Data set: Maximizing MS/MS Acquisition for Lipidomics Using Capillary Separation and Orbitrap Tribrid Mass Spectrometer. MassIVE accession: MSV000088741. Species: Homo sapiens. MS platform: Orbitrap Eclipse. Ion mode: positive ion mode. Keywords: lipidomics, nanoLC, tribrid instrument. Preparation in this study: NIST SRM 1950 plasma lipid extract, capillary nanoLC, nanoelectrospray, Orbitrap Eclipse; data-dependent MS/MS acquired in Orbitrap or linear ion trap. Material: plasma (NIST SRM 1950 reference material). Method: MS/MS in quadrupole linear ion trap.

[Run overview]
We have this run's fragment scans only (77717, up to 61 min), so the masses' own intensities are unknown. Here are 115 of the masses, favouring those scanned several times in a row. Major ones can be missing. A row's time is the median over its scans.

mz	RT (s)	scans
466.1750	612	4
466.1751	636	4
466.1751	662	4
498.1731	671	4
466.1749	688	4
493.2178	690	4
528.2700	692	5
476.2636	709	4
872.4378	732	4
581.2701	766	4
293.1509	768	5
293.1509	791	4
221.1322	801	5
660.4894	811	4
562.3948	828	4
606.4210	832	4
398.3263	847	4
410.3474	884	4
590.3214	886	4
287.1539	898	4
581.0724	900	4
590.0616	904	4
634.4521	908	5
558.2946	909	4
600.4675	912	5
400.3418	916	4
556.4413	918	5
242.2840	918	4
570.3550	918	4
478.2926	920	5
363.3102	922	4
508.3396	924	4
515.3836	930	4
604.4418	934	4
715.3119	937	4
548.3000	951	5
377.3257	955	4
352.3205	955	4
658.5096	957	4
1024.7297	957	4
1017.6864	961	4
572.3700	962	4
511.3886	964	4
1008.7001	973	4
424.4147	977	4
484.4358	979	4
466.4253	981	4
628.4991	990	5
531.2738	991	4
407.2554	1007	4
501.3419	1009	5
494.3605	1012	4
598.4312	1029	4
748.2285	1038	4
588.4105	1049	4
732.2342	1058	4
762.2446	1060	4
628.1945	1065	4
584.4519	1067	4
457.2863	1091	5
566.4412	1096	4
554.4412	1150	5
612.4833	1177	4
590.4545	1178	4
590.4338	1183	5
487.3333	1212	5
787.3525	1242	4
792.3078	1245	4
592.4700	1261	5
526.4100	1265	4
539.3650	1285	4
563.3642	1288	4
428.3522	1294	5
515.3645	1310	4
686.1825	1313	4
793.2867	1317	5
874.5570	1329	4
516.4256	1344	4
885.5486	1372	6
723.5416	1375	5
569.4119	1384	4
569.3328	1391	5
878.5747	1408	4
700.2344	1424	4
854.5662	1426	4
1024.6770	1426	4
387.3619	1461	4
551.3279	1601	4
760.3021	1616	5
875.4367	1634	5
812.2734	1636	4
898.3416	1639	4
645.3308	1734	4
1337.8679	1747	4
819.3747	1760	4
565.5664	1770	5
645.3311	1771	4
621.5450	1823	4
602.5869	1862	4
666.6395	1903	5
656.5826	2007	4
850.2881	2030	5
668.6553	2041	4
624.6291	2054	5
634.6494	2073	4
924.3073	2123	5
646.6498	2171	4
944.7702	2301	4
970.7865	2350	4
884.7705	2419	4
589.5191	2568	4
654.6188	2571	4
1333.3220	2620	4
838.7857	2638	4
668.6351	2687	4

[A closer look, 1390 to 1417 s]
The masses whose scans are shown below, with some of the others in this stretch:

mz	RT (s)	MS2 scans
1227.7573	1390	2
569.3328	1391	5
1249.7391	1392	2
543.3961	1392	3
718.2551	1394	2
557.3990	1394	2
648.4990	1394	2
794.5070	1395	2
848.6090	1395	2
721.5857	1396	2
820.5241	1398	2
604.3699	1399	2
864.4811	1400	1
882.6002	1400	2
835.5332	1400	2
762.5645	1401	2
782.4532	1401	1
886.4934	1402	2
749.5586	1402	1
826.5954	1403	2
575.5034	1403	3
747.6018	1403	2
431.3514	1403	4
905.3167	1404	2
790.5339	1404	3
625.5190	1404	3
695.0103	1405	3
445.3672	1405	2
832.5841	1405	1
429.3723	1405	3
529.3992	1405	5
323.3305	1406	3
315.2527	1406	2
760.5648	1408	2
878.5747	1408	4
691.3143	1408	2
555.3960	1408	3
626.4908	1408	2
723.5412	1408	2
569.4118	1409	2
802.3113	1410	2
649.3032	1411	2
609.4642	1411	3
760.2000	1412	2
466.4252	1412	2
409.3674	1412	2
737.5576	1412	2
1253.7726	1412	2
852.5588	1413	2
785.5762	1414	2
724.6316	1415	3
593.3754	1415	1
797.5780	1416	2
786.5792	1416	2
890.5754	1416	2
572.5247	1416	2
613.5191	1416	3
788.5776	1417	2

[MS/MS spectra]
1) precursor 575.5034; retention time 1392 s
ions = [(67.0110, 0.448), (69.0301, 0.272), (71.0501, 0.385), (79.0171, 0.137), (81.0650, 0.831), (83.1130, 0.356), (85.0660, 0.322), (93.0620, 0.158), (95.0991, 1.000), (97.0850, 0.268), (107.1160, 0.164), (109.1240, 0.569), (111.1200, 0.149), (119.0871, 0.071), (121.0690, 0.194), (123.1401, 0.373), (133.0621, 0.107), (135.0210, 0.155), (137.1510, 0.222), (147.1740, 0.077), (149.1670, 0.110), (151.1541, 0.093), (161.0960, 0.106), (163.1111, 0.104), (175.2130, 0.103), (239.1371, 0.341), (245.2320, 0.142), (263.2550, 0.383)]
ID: Ion formula probably C37H67O4+.

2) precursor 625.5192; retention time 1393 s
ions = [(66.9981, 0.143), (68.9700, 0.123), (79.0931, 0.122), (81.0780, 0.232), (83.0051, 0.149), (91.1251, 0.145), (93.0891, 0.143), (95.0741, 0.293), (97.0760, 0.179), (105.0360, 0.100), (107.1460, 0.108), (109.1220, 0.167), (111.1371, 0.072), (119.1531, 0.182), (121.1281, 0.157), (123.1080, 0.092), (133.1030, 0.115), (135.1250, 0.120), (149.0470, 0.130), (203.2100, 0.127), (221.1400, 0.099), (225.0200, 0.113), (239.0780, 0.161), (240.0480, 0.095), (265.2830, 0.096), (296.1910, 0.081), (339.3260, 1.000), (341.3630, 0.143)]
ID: Ion formula probably C41H69O4+.

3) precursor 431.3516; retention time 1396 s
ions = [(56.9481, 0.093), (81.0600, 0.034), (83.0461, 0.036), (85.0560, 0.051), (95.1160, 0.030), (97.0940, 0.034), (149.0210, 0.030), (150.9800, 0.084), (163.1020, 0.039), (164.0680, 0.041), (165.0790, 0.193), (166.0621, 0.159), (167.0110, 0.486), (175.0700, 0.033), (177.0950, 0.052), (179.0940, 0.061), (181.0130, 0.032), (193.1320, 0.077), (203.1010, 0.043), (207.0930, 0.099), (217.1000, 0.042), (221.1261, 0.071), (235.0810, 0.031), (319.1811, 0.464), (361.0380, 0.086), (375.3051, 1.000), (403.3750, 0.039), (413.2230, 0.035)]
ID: Ion formula probably C28H47O3+.

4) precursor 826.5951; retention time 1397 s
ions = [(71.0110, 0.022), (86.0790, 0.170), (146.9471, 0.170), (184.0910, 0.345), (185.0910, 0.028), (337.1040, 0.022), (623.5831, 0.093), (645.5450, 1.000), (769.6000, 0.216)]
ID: Ion formula C46H85NO9P+; adduct and structure open. This scan alone may not settle the call. Estimated probability 0.98.
Peak assignments: 146.9471: C3O5P+; 645.5450: C41H73O5+

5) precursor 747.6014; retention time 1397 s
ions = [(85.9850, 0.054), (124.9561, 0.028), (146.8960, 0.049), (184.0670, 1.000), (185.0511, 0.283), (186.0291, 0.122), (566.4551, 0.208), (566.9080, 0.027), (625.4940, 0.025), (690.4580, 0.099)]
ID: Ion formula probably C41H84N2O7P+. Much of the strong signal is not assigned to this ion.

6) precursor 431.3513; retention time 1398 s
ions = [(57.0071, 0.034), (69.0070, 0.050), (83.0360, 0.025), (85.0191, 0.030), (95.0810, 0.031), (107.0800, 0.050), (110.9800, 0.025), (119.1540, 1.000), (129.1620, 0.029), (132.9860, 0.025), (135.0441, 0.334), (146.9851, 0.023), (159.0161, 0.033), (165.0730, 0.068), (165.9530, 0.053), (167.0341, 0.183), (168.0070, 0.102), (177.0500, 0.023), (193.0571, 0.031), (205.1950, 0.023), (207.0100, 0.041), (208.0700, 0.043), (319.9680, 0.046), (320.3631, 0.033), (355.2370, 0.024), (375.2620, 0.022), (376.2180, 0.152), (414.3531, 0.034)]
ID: Ion formula probably C28H47O3+. This scan alone may not settle the call. Much of the strong signal is not assigned to this ion.

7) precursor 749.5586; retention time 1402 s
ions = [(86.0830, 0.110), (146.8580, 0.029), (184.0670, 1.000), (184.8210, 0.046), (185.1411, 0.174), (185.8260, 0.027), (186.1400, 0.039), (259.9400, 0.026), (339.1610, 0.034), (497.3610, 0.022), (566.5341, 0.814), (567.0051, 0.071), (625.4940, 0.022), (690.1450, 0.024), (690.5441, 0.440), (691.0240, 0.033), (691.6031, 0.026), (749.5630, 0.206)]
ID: Ion formula probably C43H78N2O6P+.

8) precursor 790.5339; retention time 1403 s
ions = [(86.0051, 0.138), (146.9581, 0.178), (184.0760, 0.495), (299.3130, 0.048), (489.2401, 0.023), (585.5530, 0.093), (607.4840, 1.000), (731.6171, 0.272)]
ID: C43H78NNaO8P+; most likely C43H78NO8P as [M+Na]+. No structure assigned. This scan alone may not settle the call. Estimated probability 0.79.
Peak assignments: 184.0760: C12H10NO+

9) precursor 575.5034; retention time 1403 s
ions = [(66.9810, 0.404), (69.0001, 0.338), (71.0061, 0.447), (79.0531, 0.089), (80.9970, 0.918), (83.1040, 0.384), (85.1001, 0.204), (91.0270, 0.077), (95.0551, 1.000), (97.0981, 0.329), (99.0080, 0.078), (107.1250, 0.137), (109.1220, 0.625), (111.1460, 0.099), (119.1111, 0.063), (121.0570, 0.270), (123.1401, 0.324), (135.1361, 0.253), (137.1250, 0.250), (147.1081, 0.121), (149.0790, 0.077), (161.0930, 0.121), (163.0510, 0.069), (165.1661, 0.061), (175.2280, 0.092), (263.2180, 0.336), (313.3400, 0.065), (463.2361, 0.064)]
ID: Ion formula C37H67O4+; adduct and structure open. This scan alone may not settle the call.

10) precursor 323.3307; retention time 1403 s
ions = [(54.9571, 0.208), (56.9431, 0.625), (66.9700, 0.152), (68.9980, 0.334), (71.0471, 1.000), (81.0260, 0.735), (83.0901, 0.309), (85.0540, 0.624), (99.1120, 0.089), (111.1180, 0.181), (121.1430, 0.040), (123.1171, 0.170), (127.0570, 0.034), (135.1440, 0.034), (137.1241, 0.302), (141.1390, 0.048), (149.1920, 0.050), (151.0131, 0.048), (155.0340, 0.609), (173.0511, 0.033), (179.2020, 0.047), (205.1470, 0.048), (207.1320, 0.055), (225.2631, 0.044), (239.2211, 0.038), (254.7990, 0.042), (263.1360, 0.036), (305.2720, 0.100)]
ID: No formula scored well. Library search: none.

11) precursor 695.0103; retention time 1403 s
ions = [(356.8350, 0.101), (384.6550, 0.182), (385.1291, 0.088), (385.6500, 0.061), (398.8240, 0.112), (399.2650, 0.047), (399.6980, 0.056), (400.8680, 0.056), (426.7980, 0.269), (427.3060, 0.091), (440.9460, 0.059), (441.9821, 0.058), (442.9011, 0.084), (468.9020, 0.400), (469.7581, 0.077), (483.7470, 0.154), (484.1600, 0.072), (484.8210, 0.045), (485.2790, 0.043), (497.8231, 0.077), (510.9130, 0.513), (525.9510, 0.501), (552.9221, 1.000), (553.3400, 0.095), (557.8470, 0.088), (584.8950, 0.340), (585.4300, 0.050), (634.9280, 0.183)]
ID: Likely inorganic or metal-containing ion. Estimated probability 0.65.

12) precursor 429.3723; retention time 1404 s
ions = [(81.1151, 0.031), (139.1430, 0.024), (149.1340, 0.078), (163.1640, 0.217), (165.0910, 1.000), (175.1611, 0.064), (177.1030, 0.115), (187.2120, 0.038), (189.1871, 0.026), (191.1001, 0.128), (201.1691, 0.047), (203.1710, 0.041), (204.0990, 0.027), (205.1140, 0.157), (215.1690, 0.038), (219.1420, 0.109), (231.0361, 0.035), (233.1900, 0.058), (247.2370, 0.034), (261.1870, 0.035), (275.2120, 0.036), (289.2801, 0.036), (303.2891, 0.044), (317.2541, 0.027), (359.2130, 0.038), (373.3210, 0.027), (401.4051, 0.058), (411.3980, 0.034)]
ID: Ion formula probably C29H49O2+. Estimated probability 0.81.
Peak assignments: 165.0910: C10H13O2+; 233.1900: C16H25O+

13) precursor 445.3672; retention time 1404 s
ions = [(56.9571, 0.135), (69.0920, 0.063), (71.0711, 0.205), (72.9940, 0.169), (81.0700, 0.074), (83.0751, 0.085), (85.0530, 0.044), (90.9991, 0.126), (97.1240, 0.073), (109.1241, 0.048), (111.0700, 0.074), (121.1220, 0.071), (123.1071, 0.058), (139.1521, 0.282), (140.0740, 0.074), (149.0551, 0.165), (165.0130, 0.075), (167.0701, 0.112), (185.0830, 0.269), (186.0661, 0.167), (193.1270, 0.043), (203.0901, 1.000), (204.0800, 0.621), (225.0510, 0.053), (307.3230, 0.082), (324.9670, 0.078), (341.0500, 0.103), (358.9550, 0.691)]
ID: No formula scored well. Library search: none.

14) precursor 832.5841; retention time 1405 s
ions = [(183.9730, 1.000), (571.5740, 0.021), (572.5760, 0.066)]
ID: A weak lead: PC 38:4, C46H84NO8P, [M+Na]+. This ion alone may not settle the call. Estimated probability 0.59.
Peak assignments: 572.5760: C39H74NO+

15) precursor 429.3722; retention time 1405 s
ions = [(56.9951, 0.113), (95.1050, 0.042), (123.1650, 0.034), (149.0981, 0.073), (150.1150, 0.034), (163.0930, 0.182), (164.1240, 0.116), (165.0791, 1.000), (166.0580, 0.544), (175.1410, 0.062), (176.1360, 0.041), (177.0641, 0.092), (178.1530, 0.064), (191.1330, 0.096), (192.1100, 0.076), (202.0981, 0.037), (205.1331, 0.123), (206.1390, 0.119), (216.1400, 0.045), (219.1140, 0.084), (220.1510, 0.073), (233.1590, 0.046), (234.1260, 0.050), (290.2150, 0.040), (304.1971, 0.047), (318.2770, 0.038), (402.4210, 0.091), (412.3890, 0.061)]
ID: Ion formula probably C29H49O2+. This scan alone may not settle the call. Much of the strong signal is not assigned to this ion.

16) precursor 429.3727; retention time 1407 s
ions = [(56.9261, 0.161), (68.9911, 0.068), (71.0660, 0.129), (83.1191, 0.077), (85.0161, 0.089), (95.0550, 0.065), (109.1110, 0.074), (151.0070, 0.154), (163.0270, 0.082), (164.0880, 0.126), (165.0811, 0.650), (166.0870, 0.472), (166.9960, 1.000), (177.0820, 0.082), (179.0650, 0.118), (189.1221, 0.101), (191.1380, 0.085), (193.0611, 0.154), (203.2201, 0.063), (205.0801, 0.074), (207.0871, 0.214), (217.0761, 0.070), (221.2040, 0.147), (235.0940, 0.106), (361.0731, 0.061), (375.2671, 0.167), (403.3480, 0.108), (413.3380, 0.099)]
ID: Ion formula probably C29H49O2+. This scan alone may not settle the call. Much of the strong signal is not assigned to this ion.

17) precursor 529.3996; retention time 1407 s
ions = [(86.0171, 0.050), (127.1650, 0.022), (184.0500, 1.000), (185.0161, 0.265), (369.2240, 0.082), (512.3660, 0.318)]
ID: Ion formula probably C32H53N2O4+. This scan alone may not settle the call.

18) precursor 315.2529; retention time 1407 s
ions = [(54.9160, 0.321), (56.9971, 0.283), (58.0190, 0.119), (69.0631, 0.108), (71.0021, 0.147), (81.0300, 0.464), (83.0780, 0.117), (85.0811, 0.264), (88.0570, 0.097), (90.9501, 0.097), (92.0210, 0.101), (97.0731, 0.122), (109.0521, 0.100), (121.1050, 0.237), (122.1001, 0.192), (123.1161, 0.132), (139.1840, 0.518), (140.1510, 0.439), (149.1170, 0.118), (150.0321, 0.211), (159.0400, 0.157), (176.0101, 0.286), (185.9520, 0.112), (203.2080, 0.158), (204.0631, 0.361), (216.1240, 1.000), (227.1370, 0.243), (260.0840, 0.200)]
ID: Ion formula C18H35O4+; adduct and structure open. This scan alone may not settle the call. Much of the strong signal is not assigned to this ion.

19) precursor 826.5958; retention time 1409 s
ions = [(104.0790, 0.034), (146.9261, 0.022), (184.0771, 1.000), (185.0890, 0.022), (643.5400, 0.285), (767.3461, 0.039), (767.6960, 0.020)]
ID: Ion formula C46H85NO9P+; adduct and structure open.

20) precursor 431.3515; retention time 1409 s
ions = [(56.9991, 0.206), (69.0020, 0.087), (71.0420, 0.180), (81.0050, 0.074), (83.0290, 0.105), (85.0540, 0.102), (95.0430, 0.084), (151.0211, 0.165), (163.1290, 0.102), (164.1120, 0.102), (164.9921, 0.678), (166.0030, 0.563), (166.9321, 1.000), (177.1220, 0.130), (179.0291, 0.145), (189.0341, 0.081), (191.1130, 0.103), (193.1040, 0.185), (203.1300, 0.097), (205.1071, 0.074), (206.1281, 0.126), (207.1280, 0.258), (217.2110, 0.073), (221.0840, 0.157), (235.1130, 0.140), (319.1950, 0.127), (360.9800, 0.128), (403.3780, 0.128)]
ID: Ion formula probably C28H47O3+. This scan alone may not settle the call. Much of the strong signal is not assigned to this ion.

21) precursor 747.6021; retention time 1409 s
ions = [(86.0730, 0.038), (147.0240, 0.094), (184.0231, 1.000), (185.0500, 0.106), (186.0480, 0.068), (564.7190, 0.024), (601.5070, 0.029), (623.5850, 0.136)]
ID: Ion formula probably C41H84N2O7P+. This scan alone may not settle the call.

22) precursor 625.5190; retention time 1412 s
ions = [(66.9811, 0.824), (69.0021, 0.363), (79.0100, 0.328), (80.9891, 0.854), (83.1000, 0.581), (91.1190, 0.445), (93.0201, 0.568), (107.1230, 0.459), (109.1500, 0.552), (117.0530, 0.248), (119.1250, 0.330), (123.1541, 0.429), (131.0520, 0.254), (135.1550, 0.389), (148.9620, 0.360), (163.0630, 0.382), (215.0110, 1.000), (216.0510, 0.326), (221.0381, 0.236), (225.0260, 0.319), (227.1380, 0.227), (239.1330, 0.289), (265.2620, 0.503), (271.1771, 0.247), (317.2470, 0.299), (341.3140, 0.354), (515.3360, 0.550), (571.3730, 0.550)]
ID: Ion formula probably C41H69O4+. This scan alone may not settle the call. Much of the strong signal is not assigned to this ion.

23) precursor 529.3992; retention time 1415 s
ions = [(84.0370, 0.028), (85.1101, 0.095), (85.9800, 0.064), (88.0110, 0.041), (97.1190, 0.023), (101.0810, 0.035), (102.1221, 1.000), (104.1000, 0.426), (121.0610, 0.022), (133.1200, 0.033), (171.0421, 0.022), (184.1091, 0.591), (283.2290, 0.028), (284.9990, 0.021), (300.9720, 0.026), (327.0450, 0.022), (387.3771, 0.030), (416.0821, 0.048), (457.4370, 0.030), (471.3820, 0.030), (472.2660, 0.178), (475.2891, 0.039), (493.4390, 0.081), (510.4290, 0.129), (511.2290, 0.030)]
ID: Ion formula probably C32H53N2O4+. This scan alone may not settle the call.

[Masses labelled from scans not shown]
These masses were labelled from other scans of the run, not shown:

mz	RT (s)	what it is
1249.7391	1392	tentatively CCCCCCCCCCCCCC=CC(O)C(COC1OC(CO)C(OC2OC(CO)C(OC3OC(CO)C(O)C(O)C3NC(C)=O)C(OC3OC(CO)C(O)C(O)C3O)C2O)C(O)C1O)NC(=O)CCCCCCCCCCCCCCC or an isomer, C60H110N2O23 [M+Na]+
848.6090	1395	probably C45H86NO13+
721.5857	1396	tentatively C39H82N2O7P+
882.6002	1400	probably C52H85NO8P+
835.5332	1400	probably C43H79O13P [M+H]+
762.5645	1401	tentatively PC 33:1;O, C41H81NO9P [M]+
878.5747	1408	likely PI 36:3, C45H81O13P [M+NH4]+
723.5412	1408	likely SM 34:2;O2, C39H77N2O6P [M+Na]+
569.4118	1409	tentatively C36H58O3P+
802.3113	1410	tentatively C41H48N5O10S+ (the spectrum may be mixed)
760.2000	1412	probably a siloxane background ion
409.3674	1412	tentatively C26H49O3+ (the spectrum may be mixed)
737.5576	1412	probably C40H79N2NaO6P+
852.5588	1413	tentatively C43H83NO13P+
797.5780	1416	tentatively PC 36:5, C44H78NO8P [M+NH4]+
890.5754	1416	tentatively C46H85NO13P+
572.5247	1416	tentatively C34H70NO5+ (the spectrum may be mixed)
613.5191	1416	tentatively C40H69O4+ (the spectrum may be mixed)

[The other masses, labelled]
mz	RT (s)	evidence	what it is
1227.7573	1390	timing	probably [M+H]+ of the molecule that gives 1249.7391 (C60H110N2O23)
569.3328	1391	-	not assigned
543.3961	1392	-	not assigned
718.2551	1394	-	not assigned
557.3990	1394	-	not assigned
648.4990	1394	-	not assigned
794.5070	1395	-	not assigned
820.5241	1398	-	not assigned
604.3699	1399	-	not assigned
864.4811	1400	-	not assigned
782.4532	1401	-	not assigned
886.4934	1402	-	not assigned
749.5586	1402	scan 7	tentatively C43H78N2O6P+
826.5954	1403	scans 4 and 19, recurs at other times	probably C46H85NO9P+ (perhaps background, or a peak's tail)
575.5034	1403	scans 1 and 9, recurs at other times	tentatively C37H67O4+ (perhaps background, or a peak's tail)
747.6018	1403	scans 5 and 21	tentatively C41H84N2O7P+ (the spectrum may be mixed)
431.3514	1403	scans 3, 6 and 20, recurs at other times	tentatively C28H47O3+ (perhaps background, or a peak's tail)
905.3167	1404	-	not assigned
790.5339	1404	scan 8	probably C43H78NO8P [M+Na]+
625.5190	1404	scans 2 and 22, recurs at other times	tentatively C41H69O4+ (perhaps background, or a peak's tail)
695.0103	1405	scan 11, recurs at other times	probably an inorganic or metal-containing ion (perhaps background, or a peak's tail)
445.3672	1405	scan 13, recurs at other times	not assigned (perhaps background, or a peak's tail)
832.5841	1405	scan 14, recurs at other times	tentatively PC 38:4, C46H84NO8P [M+Na]+ (perhaps background, or a peak's tail)
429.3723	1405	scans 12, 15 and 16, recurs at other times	tentatively C29H49O2+ (perhaps background, or a peak's tail)
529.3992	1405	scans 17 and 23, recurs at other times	tentatively C32H53N2O4+ (perhaps background, or a peak's tail)
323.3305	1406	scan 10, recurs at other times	not assigned (perhaps background, or a peak's tail)
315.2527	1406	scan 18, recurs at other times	probably C18H35O4+ (the spectrum may be mixed) (perhaps background, or a peak's tail)
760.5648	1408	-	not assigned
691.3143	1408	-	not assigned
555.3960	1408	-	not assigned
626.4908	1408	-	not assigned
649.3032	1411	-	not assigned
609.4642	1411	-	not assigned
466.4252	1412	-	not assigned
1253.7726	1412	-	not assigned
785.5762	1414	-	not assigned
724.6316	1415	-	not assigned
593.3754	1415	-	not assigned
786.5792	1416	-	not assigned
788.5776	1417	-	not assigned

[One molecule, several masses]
- At 1392 s, 2 masses probably come from one molecule, tentatively CCCCCCCCCCCCCC=CC(O)C(COC1OC(CO)C(OC2OC(CO)C(OC3OC(CO)C(O)C(O)C3NC(C)=O)C(OC3OC(CO)C(O)C(O)C3O)C2O)C(O)C1O)NC(=O)CCCCCCCCCCCCCCC or an isomer (C60H110N2O23): 1249.7391 [M+Na]+ and 1227.7573 [M+H]+.